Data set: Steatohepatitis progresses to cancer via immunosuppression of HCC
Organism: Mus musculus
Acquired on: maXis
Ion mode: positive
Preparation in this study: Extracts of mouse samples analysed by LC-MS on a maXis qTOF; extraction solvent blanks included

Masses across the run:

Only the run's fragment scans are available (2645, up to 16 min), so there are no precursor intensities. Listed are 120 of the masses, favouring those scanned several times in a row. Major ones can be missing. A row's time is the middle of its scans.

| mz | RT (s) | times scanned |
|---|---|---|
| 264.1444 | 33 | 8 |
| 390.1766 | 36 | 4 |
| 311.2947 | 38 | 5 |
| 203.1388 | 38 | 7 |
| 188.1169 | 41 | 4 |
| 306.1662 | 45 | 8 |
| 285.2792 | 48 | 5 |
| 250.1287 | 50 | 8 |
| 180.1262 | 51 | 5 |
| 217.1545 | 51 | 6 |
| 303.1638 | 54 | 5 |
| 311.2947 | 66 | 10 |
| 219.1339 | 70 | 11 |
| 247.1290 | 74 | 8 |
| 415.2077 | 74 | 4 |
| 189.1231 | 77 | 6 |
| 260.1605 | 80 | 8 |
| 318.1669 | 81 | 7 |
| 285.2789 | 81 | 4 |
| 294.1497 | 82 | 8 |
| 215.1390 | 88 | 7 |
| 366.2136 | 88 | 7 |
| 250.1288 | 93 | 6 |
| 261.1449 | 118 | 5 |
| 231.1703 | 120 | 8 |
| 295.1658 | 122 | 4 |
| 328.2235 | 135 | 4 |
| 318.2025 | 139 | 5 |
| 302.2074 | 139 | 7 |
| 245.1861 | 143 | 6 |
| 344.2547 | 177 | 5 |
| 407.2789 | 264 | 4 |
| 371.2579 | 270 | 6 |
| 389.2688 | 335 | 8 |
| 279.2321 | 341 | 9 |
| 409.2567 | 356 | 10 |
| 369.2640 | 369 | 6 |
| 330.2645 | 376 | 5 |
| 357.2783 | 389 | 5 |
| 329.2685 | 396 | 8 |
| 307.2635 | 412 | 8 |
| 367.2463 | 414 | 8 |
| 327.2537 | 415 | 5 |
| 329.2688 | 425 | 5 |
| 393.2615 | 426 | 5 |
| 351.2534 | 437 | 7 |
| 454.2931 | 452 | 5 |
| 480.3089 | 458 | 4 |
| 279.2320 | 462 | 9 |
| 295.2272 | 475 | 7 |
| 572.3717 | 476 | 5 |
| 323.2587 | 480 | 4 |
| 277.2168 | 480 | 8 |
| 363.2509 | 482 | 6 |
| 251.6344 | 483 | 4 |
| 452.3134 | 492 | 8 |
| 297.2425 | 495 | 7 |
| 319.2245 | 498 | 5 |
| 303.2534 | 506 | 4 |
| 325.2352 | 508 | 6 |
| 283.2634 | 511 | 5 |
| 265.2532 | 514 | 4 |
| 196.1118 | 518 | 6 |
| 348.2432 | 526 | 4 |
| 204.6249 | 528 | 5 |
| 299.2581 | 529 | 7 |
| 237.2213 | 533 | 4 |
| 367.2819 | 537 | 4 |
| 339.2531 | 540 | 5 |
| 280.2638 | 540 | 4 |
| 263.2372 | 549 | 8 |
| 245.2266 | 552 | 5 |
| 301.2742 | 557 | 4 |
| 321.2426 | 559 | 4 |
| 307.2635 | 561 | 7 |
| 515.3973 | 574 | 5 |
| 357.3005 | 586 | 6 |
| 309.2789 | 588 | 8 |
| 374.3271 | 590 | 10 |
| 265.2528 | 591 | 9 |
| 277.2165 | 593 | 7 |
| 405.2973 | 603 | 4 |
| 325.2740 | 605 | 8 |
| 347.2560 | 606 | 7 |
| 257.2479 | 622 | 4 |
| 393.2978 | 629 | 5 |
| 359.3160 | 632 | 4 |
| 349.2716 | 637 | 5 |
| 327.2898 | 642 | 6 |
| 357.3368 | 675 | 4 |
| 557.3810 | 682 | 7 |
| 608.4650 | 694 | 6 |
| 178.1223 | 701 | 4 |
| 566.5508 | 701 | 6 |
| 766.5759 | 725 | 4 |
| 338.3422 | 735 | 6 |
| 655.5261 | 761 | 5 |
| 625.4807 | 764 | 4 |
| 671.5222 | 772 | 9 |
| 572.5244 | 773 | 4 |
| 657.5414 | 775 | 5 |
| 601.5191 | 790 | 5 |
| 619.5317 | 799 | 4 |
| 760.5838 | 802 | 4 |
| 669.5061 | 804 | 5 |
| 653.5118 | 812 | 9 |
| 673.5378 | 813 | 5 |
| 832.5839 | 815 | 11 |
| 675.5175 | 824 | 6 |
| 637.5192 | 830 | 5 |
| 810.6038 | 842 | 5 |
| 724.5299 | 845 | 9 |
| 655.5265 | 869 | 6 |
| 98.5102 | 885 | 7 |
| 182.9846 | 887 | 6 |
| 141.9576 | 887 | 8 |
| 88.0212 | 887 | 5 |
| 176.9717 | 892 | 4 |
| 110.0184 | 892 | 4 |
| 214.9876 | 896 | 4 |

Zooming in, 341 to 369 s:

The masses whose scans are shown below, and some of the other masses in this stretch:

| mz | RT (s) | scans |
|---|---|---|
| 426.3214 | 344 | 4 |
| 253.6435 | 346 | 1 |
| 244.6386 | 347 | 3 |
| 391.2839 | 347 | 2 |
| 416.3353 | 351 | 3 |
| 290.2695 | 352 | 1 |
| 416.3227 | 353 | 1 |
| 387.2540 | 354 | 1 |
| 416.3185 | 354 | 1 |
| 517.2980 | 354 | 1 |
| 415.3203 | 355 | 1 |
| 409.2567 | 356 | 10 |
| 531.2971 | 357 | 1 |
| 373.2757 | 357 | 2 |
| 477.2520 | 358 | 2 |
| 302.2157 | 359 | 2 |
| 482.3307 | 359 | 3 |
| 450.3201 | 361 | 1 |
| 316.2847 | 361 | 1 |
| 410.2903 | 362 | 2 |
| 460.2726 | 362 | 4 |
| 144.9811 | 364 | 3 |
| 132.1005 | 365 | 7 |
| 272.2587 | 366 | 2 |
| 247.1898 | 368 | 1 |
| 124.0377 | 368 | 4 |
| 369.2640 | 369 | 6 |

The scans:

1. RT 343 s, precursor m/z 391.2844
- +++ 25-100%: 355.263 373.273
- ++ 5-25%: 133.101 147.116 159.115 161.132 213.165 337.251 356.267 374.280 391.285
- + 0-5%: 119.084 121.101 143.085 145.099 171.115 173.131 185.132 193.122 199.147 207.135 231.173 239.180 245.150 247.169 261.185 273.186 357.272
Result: The ion is C24H39O4+. Likely class: Steroids and steroid derivatives.
Peaks:
- 119.084 = C9H11+
- 121.101 = C9H13+
- 133.101 = C10H13+
- 147.116 = C11H15+
- 161.132 = C12H17+
- 171.115 = C13H15+
- 173.131 = C13H17+
- 231.173 = C16H23O+ (loss of C8H16O3)
- 247.169 = C16H23O2+ (loss of C8H16O2)
- 261.185 = C17H25O2+ (loss of C7H14O2)
- 337.251 = C24H33O+ (loss of 3 H2O)
- 355.263 = C24H35O2+ (loss of 2 H2O)
- 373.273 = C24H37O3+ (loss of H2O)
- 391.285 = precursor

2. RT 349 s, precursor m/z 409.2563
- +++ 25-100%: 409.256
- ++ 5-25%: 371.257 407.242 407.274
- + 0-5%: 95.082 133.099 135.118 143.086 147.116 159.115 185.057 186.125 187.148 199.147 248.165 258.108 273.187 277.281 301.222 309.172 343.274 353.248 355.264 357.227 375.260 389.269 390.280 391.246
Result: Small ions: 147.116 C11H15+, 143.086 C11H11+.

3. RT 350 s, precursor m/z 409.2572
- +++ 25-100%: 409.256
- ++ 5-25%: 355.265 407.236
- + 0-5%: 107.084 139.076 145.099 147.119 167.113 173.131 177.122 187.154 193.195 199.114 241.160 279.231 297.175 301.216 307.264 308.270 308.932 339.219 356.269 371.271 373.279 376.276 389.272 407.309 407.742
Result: Precursor loses HCl to 373.279. Small ions: 139.076 C8H11O2+.

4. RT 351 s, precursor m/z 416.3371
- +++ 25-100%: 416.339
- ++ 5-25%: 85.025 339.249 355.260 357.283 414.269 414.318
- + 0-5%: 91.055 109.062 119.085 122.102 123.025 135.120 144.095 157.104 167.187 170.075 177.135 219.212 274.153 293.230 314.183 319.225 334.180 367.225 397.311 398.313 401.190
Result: Small ions: 119.085 C9H11+, 91.055 C7H7+.

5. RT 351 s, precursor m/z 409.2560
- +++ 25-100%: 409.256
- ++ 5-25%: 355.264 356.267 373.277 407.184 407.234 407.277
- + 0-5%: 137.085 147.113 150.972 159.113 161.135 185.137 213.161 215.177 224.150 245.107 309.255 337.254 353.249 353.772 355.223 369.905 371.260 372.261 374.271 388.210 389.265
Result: Precursor loses HCl to 373.277, 3 H2O to 355.223.

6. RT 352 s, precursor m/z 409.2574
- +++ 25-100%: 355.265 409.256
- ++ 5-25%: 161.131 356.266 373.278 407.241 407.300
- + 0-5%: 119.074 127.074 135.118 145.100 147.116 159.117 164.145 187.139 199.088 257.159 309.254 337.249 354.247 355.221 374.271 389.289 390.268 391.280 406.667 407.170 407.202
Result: Precursor loses HCl to 373.278. Small ions: 161.131 C12H17+, 159.117 C12H15+, 147.116 C11H15+.

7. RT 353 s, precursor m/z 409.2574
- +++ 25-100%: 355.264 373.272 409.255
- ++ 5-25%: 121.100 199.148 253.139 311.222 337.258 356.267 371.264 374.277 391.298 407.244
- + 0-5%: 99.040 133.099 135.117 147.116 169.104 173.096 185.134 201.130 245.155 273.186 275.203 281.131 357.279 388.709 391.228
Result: Small ions: 147.116 C11H15+, 135.117 C10H15+, 121.100 C9H13+.

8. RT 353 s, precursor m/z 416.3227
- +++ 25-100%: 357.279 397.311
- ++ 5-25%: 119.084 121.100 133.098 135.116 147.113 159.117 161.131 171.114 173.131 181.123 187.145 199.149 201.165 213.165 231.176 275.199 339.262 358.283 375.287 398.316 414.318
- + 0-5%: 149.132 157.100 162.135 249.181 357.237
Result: Ion formula probably C27H43O3+. What was isolated is the M+1 isotope of that ion.

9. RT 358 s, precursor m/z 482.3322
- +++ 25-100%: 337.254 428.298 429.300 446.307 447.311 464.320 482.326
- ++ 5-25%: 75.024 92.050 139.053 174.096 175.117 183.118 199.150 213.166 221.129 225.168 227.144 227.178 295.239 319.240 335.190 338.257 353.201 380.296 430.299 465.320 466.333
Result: Tentatively CSCCNC(=O)CCC(C)C1CCC2C3C(O)CC4CC(O)CCC4(C)C3CC(O)C12C or a related isomer (C27H47NO4S, [M+H]+).
Chance of each structure for C27H47NO4S [M+H]+:
- CSCCNC(=O)CCC(C)C1CCC2C3C(O)CC4CC(O)CCC4(C)C3CC(O)C12C (0.41)
- CSCCNC(=O)CCC(C)C1CCC2C3C(O)C(O)C4CC(O)CCC4(C)C3CCC12C (0.12)
- something else (0.47)
Peaks:
- 139.053 = C11H7+
- 183.118 = C11H19S+
- 199.150 = C12H23S+
- 213.166 = C13H25S+
- 227.178 = C17H23+
- 319.240 = C24H31+
- 337.254 = C21H37OS+ (loss of C6H11NO3)
- 380.296 = C23H42NOS+ (loss of C4H6O3)
- 428.298 = C27H42NOS+ (loss of 3 H2O)
- 430.299 = C23H44NO4S+ (loss of C4H4)
- 446.307 = C27H44NO2S+ (loss of 2 H2O)
- 464.320 = C27H46NO3S+ (loss of H2O)
- 482.326 = precursor

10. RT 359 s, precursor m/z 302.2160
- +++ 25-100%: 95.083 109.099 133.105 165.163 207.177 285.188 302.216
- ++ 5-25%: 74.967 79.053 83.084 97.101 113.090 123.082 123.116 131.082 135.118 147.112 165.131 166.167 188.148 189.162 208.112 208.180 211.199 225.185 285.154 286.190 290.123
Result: Precursor loses NH3 to 285.188. Small ions: 165.163 C12H21+, 123.116 C9H15+, 97.101 C7H13+, 79.053 C6H7+.

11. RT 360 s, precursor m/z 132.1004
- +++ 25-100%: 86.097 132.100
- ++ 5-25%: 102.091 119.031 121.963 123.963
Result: Precursor loses CH2O to 102.091. Small ions: 86.097 C5H12N+.

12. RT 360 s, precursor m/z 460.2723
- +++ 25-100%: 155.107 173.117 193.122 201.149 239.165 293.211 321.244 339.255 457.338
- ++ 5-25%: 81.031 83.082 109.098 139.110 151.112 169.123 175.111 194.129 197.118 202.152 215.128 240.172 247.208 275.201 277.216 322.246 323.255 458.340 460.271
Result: Small ions: 173.117 C9H17O3+, 155.107 C9H15O2+, 151.112 C10H15O+.

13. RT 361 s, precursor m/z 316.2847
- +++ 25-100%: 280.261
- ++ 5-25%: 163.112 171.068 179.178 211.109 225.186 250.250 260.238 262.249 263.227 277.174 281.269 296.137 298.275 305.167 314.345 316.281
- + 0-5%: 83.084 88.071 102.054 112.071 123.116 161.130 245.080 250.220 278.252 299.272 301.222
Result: The ion is C18H38NO3+.
Chance of each structure for C18H37NO3 [M+H]+:
- Prosopine, CC(O)CCCCCCCCCCC1CCC(O)C(CO)N1 (0.14)
- something else (0.86)
Peaks:
- 83.084 = C6H11+
- 102.054 = C4H8NO2+
- 163.112 = C11H15O+
- 280.261 = C18H34NO+ (loss of 2 H2O)
- 316.281 = precursor

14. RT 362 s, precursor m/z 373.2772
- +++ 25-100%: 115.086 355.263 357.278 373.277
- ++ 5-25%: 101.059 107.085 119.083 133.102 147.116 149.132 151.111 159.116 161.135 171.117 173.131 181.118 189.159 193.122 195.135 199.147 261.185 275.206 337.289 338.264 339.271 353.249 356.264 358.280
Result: Small ions: 159.116 C12H15+, 149.132 C11H17+, 147.116 C11H15+, 133.102 C10H13+, 115.086 C5H11N2O+, 107.085 C8H11+.

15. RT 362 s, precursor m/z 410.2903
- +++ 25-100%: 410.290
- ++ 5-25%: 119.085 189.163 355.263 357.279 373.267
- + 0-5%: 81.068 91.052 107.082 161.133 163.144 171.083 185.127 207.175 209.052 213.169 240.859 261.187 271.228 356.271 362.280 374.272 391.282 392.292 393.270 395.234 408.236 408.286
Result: Ion formula probably C23H40NO5+. A better scan would help confirm this.

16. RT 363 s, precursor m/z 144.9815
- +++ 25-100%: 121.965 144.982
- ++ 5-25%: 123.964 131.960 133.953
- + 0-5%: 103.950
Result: Reads as inorganic or metal-containing ion.

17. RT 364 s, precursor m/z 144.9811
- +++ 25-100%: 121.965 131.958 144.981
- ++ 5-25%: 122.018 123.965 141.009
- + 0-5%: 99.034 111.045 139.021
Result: Reads as inorganic or metal-containing ion.

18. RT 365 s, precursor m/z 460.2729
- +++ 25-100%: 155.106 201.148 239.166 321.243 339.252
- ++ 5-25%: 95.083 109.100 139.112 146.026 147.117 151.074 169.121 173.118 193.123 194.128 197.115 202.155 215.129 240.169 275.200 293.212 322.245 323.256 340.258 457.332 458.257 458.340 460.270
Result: Small ions: 147.117 C11H15+.

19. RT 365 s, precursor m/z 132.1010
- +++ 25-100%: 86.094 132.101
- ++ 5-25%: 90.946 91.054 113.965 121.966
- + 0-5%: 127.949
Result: The ion is C6H14NO2+. A better scan would help confirm this.

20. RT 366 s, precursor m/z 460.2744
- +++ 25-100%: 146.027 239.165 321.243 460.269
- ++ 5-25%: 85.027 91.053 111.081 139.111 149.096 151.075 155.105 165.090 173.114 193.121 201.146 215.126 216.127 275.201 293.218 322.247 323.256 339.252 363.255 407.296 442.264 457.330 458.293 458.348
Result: Small ions: 151.075 C9H11O2+, 149.096 C10H13O+, 139.111 C9H15O+, 111.081 C7H11O+, 91.053 C7H7+, 85.027 C4H5O2+.

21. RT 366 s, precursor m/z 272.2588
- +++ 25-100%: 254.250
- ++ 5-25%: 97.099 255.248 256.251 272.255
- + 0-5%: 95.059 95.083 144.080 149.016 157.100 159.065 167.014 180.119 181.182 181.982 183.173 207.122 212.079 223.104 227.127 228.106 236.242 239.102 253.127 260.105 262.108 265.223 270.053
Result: The ion is C16H34NO2+. A better scan would help confirm this.

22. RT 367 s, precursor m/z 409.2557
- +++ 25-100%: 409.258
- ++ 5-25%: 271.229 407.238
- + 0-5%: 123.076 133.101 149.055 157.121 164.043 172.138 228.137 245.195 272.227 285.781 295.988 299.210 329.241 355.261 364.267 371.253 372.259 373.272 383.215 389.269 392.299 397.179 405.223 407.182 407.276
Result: Small ions: 133.101 C10H13+.

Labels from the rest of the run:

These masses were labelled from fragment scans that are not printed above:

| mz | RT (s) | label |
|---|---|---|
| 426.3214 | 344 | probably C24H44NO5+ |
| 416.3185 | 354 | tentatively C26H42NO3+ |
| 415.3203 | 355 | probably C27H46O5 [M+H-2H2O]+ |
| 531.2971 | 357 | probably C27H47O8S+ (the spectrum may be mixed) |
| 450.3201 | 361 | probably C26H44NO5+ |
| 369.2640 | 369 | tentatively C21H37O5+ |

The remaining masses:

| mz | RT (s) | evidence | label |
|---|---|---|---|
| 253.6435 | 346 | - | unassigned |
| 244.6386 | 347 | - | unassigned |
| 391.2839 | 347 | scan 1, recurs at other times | C24H39O4+ (perhaps background, or a peak's tail) |
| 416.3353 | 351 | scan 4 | unassigned |
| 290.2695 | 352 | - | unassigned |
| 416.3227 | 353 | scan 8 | perhaps an isotope peak of C27H43O3+ |
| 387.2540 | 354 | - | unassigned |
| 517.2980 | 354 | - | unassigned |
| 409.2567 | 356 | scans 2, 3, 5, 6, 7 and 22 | unassigned |
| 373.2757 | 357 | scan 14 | unassigned |
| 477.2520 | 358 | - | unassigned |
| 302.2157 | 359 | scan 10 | unassigned |
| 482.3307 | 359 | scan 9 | tentatively CSCCNC(=O)CCC(C)C1CCC2C3C(O)CC4CC(O)CCC4(C)C3CC(O)C12C or an isomer, C27H47NO4S [M+H]+ |
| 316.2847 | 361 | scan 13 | C18H38NO3+ |
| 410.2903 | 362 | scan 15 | tentatively C23H40NO5+ |
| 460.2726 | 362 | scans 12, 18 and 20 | unassigned |
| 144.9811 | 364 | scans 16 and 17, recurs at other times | probably an inorganic or metal-containing ion (perhaps background, or a peak's tail) |
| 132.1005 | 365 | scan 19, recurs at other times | probably C6H14NO2+ (perhaps background, or a peak's tail) |
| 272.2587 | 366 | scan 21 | probably C16H34NO2+ |
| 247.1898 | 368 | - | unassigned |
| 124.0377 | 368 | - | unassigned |